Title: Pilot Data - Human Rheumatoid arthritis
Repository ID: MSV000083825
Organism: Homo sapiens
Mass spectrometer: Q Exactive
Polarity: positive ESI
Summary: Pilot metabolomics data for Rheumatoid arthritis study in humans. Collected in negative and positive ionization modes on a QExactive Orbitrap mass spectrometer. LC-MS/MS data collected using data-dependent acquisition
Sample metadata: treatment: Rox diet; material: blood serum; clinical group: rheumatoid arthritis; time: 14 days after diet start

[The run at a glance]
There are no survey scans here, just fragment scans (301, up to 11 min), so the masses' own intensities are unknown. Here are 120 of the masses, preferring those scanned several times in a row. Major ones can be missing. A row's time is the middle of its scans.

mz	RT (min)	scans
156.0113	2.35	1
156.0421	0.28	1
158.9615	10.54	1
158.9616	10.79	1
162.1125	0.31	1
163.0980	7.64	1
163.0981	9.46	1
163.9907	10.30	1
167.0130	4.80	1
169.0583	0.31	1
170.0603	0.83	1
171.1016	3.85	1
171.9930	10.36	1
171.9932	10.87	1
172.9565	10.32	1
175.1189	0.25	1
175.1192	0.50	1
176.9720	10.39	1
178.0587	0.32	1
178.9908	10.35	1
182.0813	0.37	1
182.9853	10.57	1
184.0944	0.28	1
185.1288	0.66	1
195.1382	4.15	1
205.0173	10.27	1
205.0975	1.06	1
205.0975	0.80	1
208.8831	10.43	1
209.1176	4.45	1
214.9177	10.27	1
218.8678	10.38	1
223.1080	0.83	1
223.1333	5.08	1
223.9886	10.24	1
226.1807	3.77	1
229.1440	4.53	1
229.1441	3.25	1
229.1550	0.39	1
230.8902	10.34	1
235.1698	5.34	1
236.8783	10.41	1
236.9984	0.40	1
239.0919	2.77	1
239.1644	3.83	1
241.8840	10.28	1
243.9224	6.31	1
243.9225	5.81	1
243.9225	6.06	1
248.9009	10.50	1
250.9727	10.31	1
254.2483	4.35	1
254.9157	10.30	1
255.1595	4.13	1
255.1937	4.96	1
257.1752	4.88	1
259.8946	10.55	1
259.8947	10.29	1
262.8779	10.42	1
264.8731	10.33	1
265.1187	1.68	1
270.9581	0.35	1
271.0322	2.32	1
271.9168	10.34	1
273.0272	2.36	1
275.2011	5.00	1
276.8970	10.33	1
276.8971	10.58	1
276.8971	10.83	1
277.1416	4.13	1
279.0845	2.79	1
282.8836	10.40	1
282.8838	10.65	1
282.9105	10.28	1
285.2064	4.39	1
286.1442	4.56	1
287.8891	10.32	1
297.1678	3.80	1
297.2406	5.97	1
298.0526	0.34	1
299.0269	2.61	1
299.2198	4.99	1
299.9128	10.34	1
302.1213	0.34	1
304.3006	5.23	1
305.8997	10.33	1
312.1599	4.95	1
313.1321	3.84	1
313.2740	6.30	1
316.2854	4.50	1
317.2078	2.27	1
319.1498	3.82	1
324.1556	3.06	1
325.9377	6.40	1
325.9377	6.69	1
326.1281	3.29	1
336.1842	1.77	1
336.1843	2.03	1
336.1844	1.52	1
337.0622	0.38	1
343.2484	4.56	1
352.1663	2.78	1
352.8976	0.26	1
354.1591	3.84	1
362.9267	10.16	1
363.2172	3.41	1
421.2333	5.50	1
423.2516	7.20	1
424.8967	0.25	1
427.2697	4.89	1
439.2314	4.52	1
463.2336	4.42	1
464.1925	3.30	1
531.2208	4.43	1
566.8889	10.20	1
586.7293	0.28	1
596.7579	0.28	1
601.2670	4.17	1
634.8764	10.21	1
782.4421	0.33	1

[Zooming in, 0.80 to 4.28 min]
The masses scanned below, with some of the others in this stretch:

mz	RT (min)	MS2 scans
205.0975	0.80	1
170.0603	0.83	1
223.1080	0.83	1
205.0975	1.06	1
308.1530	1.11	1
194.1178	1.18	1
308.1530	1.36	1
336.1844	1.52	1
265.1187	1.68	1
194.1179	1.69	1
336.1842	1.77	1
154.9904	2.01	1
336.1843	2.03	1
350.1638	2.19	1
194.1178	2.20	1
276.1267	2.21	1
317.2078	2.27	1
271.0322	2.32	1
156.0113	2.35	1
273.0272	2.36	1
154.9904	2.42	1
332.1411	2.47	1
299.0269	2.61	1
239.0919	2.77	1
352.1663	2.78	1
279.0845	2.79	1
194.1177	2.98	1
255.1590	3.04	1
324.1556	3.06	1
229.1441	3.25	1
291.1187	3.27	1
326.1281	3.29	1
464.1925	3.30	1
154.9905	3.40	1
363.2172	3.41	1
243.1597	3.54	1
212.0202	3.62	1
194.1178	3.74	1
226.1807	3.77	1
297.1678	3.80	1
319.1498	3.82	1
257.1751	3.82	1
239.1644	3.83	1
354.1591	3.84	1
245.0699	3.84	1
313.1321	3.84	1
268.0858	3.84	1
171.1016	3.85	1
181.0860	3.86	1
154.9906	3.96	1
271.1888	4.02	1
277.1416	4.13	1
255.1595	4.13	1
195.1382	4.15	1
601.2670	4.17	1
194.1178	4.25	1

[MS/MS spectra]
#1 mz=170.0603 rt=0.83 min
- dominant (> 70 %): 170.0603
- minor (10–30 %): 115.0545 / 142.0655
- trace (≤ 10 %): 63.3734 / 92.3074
Ion formula C11H8NO+; adduct and structure open. (p = 1.00).
Ranked candidates:
3-amino-2-naphthoic acid, Nc1cc2ccccc2cc1C(=O)O as [M+H-H2O]+ (0.13)
Indoleacrylic acid, O=C(O)C=Cc1c[nH]c2ccccc12 as [M+H-H2O]+ (0.04)
pyrrolo[1,2-a]indol-4-one, O=C1c2ccccc2-n2cccc21 as [M+H]+ (0.04)
2H-indeno[1,2-c]pyrrol-4-one, O=C1c2ccccc2-c2c[nH]cc21 as [M+H]+ (0.03)
1H-indeno[1,2-b]pyrrol-4-one, O=C1c2ccccc2-c2[nH]ccc21 as [M+H]+ (0.03)
other (0.73)
Peaks:
170.0603: C11H8NO+ (precursor)
142.0655: C10H8N+ loss of CO
115.0545: C9H7+ loss of C2HNO

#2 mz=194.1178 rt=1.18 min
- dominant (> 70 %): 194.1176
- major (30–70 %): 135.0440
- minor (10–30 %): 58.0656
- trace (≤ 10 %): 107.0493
[M]+ of C11H16NO2; best candidate, uncertain: (4-carboxyphenyl)methyl-trimethylazanium, C[N+](C)(C)Cc1ccc(C(=O)O)cc1. (p = 0.58).
Ranked candidates for C11H16NO2 [M]+:
(4-carboxyphenyl)methyl-trimethylazanium, C[N+](C)(C)Cc1ccc(C(=O)O)cc1 (0.58)
(3-carboxyphenyl)methyl-trimethylazanium, C[N+](C)(C)Cc1cccc(C(=O)O)c1 (0.06)
other (0.36)
Peaks:
194.1176: C11H16NO2+ (precursor)
135.0440: C8H7O2+ loss of C3H9N
107.0493: C7H7O+ loss of C4H9NO
58.0656: C3H8N+ loss of C8H8O2

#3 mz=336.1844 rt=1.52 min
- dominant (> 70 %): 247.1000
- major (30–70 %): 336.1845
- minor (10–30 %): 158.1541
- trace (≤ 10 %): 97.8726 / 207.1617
Likely Hydroxychloroquine, CCN(CCO)CCCC(C)Nc1ccnc2cc(Cl)ccc12 (C18H26ClN3O, [M+H]+). (p = 0.86). Likely class: Quinolines and derivatives.
Ranked candidates for C18H26ClN3O [M+H]+:
Hydroxychloroquine, CCN(CCO)CCCC(C)Nc1ccnc2cc(Cl)ccc12 (0.86)
other (0.14)
Peaks:
336.1845: C18H27ClN3O+ (precursor)
247.1000: C14H16ClN2+ from *CCCC(C)Nc1ccnc2cc(Cl)ccc12
158.1541: C9H20NO+ from *C(C)CCCN(CC)CCO

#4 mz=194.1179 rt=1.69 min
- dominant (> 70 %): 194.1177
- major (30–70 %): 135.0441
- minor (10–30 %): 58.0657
[M]+ of C11H16NO2; best candidate, uncertain: (4-carboxyphenyl)methyl-trimethylazanium, C[N+](C)(C)Cc1ccc(C(=O)O)cc1. (p = 0.58).
Ranked candidates for C11H16NO2 [M]+:
(4-carboxyphenyl)methyl-trimethylazanium, C[N+](C)(C)Cc1ccc(C(=O)O)cc1 (0.58)
(3-carboxyphenyl)methyl-trimethylazanium, C[N+](C)(C)Cc1cccc(C(=O)O)c1 (0.06)
other (0.36)
Peaks:
194.1177: C11H16NO2+ (precursor)
135.0441: C8H7O2+ loss of C3H9N
58.0657: C3H8N+ loss of C8H8O2

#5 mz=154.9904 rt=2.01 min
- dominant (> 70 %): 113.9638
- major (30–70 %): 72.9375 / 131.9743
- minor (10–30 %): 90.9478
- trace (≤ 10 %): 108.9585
Reads as inorganic or metal-containing ion. (p = 0.80)

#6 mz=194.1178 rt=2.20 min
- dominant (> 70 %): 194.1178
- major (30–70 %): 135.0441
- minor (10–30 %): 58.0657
[M]+ of C11H16NO2; best candidate, uncertain: (4-carboxyphenyl)methyl-trimethylazanium, C[N+](C)(C)Cc1ccc(C(=O)O)cc1. (p = 0.58).
Ranked candidates for C11H16NO2 [M]+:
(4-carboxyphenyl)methyl-trimethylazanium, C[N+](C)(C)Cc1ccc(C(=O)O)cc1 (0.58)
(3-carboxyphenyl)methyl-trimethylazanium, C[N+](C)(C)Cc1cccc(C(=O)O)c1 (0.06)
other (0.36)
Peaks:
194.1178: C11H16NO2+ (precursor)
135.0441: C8H7O2+ loss of C3H9N
58.0657: C3H8N+ loss of C8H8O2

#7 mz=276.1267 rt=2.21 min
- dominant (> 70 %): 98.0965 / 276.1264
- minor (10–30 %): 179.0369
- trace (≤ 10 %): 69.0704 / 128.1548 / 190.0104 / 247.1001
Likely formula C15H18ClN3 ([M+H]+, ion C15H19ClN3+). (p = 0.84).
Ranked candidates for C15H18ClN3 [M+H]+:
N-(azepan-4-yl)-7-chloroquinolin-4-amine, Clc1ccc2c(NC3CCCNCC3)ccnc2c1 (0.14)
7-chloro-N-(4-methylpiperidin-4-yl)quinolin-4-amine, CC1(Nc2ccnc3cc(Cl)ccc23)CCNCC1 (0.04)
other (0.82)
Peaks:
276.1264: C15H19ClN3+ (precursor)
247.1001: C14H16ClN2+ loss of CH3N
179.0369: C9H8ClN2+ loss of C6H11N
98.0965: C6H12N+ loss of C9H7ClN2
69.0704: C5H9+

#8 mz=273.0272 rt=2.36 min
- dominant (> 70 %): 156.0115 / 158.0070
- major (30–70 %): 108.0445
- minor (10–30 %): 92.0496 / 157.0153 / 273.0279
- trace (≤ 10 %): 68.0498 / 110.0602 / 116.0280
Not annotated.

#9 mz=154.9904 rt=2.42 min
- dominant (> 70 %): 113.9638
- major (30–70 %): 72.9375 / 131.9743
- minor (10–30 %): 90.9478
Reads as inorganic or metal-containing ion. (p = 0.80)

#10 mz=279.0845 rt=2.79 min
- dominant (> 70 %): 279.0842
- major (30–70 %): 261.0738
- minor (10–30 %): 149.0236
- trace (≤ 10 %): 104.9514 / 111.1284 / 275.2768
Likely formula C12H16O6 ([M+Na]+, ion C12H16NaO6+). (p = 0.71).
Peaks:
279.0842: C12H16NaO6+ (precursor)
261.0738: C12H14NaO5+ loss of H2O
149.0236: C8H5O3+

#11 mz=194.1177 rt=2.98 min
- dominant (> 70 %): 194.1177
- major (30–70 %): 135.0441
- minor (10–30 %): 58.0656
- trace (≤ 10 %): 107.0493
[M]+ of C11H16NO2; best candidate, uncertain: (4-carboxyphenyl)methyl-trimethylazanium, C[N+](C)(C)Cc1ccc(C(=O)O)cc1. (p = 0.58).
Ranked candidates for C11H16NO2 [M]+:
(4-carboxyphenyl)methyl-trimethylazanium, C[N+](C)(C)Cc1ccc(C(=O)O)cc1 (0.58)
(3-carboxyphenyl)methyl-trimethylazanium, C[N+](C)(C)Cc1cccc(C(=O)O)c1 (0.06)
other (0.36)
Peaks:
194.1177: C11H16NO2+ (precursor)
135.0441: C8H7O2+ loss of C3H9N
107.0493: C7H7O+ loss of C4H9NO
58.0656: C3H8N+ loss of C8H8O2

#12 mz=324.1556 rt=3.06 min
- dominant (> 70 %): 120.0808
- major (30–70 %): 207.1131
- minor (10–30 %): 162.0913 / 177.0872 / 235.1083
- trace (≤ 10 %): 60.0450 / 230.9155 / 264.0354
Likely Phe-Ser-Ala, CC(NC(=O)C(CO)NC(=O)C(N)Cc1ccccc1)C(=O)O or a close isomer (C15H21N3O5, [M+H]+). (p = 0.72).
Peaks:
235.1083: C12H15N2O3+ loss of C3H7NO2
207.1131: C11H15N2O2+ loss of C4H7NO3
177.0872: C6H13N2O4+ loss of C9H9NO
162.0913: C10H12NO+ loss of C5H10N2O4
120.0808: C8H10N+
60.0450: C2H6NO+

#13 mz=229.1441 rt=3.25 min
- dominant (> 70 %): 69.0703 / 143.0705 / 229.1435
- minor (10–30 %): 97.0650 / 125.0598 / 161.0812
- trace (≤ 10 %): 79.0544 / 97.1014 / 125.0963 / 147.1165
Likely formula C12H20O4 ([M+H]+, ion C12H21O4+). (p = 0.87).
Ranked candidates for C12H20O4 [M+H]+:
1,7-dioxacyclotetradecane-8,14-dione, O=C1CCCCCC(=O)OCCCCCO1 (0.22)
CC1(C)COC(=O)CCCCCC(=O)OC1 (in silico) (0.05)
other (0.73)
Peaks:
229.1435: C12H21O4+ (precursor)
161.0812: C7H13O4+ loss of C5H8
147.1165: C11H15+
143.0705: C7H11O3+ loss of C5H10O
125.0963: C8H13O+ loss of C4H8O3
125.0598: C7H9O2+ loss of C5H12O2
97.1014: C7H13+ loss of C5H8O4
97.0650: C6H9O+ loss of C6H12O3
79.0544: C6H7+ loss of C6H14O4
69.0703: C5H9+ loss of C7H12O4

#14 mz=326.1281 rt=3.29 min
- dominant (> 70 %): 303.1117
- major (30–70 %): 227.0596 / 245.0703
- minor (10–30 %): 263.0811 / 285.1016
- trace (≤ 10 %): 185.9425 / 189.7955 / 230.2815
Reads as metal adduct ion. (p = 0.50)

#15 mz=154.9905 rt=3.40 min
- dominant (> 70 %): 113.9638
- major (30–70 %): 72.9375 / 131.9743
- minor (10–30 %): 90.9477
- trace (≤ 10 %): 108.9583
Reads as inorganic or metal-containing ion. (p = 0.80)

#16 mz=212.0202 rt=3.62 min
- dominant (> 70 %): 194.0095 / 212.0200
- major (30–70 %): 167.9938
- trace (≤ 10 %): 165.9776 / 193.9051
Likely 2-(1,3-benzothiazol-2-ylsulfanyl)ethanol, OCCSc1nc2ccccc2s1 (C9H9NOS2, [M+H]+). (p = 0.79). Likely class: Benzothiazoles.
Ranked candidates for C9H9NOS2 [M+H]+:
2-(1,3-benzothiazol-2-ylsulfanyl)ethanol, OCCSc1nc2ccccc2s1 (0.79)
other (0.21)
Peaks:
212.0200: C9H10NOS2+ (precursor)
194.0095: C9H8NS2+ loss of H2O
167.9938: C7H6NS2+ loss of C2H4O
165.9776: C7H4NS2+ loss of C2H6O

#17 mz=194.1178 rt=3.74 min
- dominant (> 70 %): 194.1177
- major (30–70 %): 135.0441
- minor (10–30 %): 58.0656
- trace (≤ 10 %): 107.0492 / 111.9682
[M]+ of C11H16NO2; best candidate, uncertain: (4-carboxyphenyl)methyl-trimethylazanium, C[N+](C)(C)Cc1ccc(C(=O)O)cc1. (p = 0.58).
Ranked candidates for C11H16NO2 [M]+:
(4-carboxyphenyl)methyl-trimethylazanium, C[N+](C)(C)Cc1ccc(C(=O)O)cc1 (0.58)
(3-carboxyphenyl)methyl-trimethylazanium, C[N+](C)(C)Cc1cccc(C(=O)O)c1 (0.06)
other (0.36)
Peaks:
194.1177: C11H16NO2+ (precursor)
135.0441: C8H7O2+ loss of C3H9N
107.0492: C7H7O+ loss of C4H9NO
58.0656: C3H8N+ loss of C8H8O2

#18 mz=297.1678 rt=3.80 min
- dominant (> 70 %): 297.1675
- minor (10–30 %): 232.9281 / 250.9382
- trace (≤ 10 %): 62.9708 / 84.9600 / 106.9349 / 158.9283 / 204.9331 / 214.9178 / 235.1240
Reads as inorganic or metal-containing ion. (p = 0.80)

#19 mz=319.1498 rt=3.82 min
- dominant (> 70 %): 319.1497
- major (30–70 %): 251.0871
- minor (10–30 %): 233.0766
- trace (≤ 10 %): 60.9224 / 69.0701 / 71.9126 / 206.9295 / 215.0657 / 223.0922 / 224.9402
Losses from the precursor: C5H8 to 251.0871.

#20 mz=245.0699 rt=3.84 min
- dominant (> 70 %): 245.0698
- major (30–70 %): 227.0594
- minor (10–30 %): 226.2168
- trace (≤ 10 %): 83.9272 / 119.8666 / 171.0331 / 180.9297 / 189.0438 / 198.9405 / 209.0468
Reads as metal adduct ion. (p = 0.92)

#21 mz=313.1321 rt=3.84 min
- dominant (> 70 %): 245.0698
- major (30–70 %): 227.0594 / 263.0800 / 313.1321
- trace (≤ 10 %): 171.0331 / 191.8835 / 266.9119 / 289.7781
Reads as metal adduct ion. (p = 0.77)

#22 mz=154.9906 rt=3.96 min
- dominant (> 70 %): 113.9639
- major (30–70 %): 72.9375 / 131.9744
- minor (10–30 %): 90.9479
Reads as inorganic or metal-containing ion. (p = 0.80)

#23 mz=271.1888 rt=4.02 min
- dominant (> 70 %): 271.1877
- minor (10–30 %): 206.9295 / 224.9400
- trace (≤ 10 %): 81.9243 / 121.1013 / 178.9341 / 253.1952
Reads as inorganic or metal-containing ion. (p = 0.80)

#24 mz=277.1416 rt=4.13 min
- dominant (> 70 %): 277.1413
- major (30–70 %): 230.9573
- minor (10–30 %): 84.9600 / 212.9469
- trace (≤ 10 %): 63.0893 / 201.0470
Ion formula C14H22NaO4+; adduct and structure open. This ion alone may not settle the call.

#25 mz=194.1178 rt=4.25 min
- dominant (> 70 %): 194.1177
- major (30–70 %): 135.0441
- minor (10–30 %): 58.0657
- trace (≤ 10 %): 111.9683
[M]+ of C11H16NO2; best candidate, uncertain: (4-carboxyphenyl)methyl-trimethylazanium, C[N+](C)(C)Cc1ccc(C(=O)O)cc1. (p = 0.58).
Ranked candidates for C11H16NO2 [M]+:
(4-carboxyphenyl)methyl-trimethylazanium, C[N+](C)(C)Cc1ccc(C(=O)O)cc1 (0.58)
(3-carboxyphenyl)methyl-trimethylazanium, C[N+](C)(C)Cc1cccc(C(=O)O)c1 (0.06)
other (0.36)
Peaks:
194.1177: C11H16NO2+ (precursor)
135.0441: C8H7O2+ loss of C3H9N
58.0657: C3H8N+ loss of C8H8O2

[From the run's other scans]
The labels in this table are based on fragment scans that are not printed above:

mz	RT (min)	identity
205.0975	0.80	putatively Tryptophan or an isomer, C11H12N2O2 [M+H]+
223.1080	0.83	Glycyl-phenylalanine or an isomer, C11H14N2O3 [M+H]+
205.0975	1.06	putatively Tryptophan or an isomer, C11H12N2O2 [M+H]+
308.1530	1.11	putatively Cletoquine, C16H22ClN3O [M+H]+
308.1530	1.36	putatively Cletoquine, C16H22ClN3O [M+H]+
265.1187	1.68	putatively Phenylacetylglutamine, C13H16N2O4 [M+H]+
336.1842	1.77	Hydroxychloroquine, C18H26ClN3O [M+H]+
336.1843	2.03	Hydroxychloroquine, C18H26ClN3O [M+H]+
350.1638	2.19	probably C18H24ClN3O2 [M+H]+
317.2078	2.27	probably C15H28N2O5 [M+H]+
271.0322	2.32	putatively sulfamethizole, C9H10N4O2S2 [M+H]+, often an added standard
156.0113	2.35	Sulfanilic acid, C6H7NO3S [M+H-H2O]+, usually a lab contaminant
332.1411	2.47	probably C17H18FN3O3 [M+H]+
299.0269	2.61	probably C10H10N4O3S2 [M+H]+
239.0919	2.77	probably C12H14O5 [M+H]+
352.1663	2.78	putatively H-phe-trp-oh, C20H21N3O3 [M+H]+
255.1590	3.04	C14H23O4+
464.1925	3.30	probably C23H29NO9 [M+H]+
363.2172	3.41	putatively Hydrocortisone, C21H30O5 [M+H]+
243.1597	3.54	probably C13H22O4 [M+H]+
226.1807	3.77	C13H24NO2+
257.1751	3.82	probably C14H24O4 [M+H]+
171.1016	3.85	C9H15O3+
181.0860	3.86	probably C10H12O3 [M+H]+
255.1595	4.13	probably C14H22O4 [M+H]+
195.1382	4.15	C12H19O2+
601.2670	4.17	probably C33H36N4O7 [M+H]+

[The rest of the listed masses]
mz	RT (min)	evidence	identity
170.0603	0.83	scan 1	C11H8NO+
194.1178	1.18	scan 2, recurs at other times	tentatively (4-carboxyphenyl)methyl-trimethylazanium, C11H16NO2 [M]+, usually a lab contaminant (perhaps background, or a peak's tail)
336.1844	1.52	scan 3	likely Hydroxychloroquine, C18H26ClN3O [M+H]+
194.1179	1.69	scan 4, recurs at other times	tentatively (4-carboxyphenyl)methyl-trimethylazanium, C11H16NO2 [M]+, usually a lab contaminant (perhaps background, or a peak's tail)
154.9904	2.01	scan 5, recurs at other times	probably an inorganic or metal-containing ion (perhaps background, or a peak's tail)
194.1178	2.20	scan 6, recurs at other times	tentatively (4-carboxyphenyl)methyl-trimethylazanium, C11H16NO2 [M]+, usually a lab contaminant (perhaps background, or a peak's tail)
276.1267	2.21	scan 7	probably C15H18ClN3 [M+H]+
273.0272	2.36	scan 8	unassigned
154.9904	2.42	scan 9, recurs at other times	probably an inorganic or metal-containing ion (perhaps background, or a peak's tail)
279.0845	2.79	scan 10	probably C12H16O6 [M+Na]+
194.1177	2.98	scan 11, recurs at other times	tentatively (4-carboxyphenyl)methyl-trimethylazanium, C11H16NO2 [M]+, usually a lab contaminant (perhaps background, or a peak's tail)
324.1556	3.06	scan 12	likely Phe-Ser-Ala or an isomer, C15H21N3O5 [M+H]+
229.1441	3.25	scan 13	probably C12H20O4 [M+H]+
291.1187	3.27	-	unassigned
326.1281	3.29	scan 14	probably a metal adduct ion
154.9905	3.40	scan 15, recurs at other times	probably an inorganic or metal-containing ion (perhaps background, or a peak's tail)
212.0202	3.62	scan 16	likely 2-(1,3-benzothiazol-2-ylsulfanyl)ethanol, C9H9NOS2 [M+H]+, usually a lab contaminant
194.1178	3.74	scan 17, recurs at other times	tentatively (4-carboxyphenyl)methyl-trimethylazanium, C11H16NO2 [M]+, usually a lab contaminant (perhaps background, or a peak's tail)
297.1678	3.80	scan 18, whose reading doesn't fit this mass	unassigned
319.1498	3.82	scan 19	unassigned
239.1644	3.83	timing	probably [M+H-H2O]+ of the molecule that gives 257.1751 (C14H24O4)
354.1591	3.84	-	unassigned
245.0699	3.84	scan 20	probably a metal adduct ion
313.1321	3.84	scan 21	probably a metal adduct ion
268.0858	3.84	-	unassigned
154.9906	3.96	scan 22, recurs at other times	probably an inorganic or metal-containing ion (perhaps background, or a peak's tail)
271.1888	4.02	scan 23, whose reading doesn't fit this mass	unassigned
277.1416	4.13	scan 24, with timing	probably [M+Na]+ of the molecule that gives 255.1595 (C14H22O4)
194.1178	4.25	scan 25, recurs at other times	tentatively (4-carboxyphenyl)methyl-trimethylazanium, C11H16NO2 [M]+, usually a lab contaminant (perhaps background, or a peak's tail)

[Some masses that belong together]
- At 3.82 min, 2 masses probably come from one molecule, C14H24O4: 257.1751 [M+H]+ and 239.1644 [M+H-H2O]+.
- At 4.13 min, 2 masses probably come from one molecule, C14H22O4: 255.1595 [M+H]+ and 277.1416 [M+Na]+.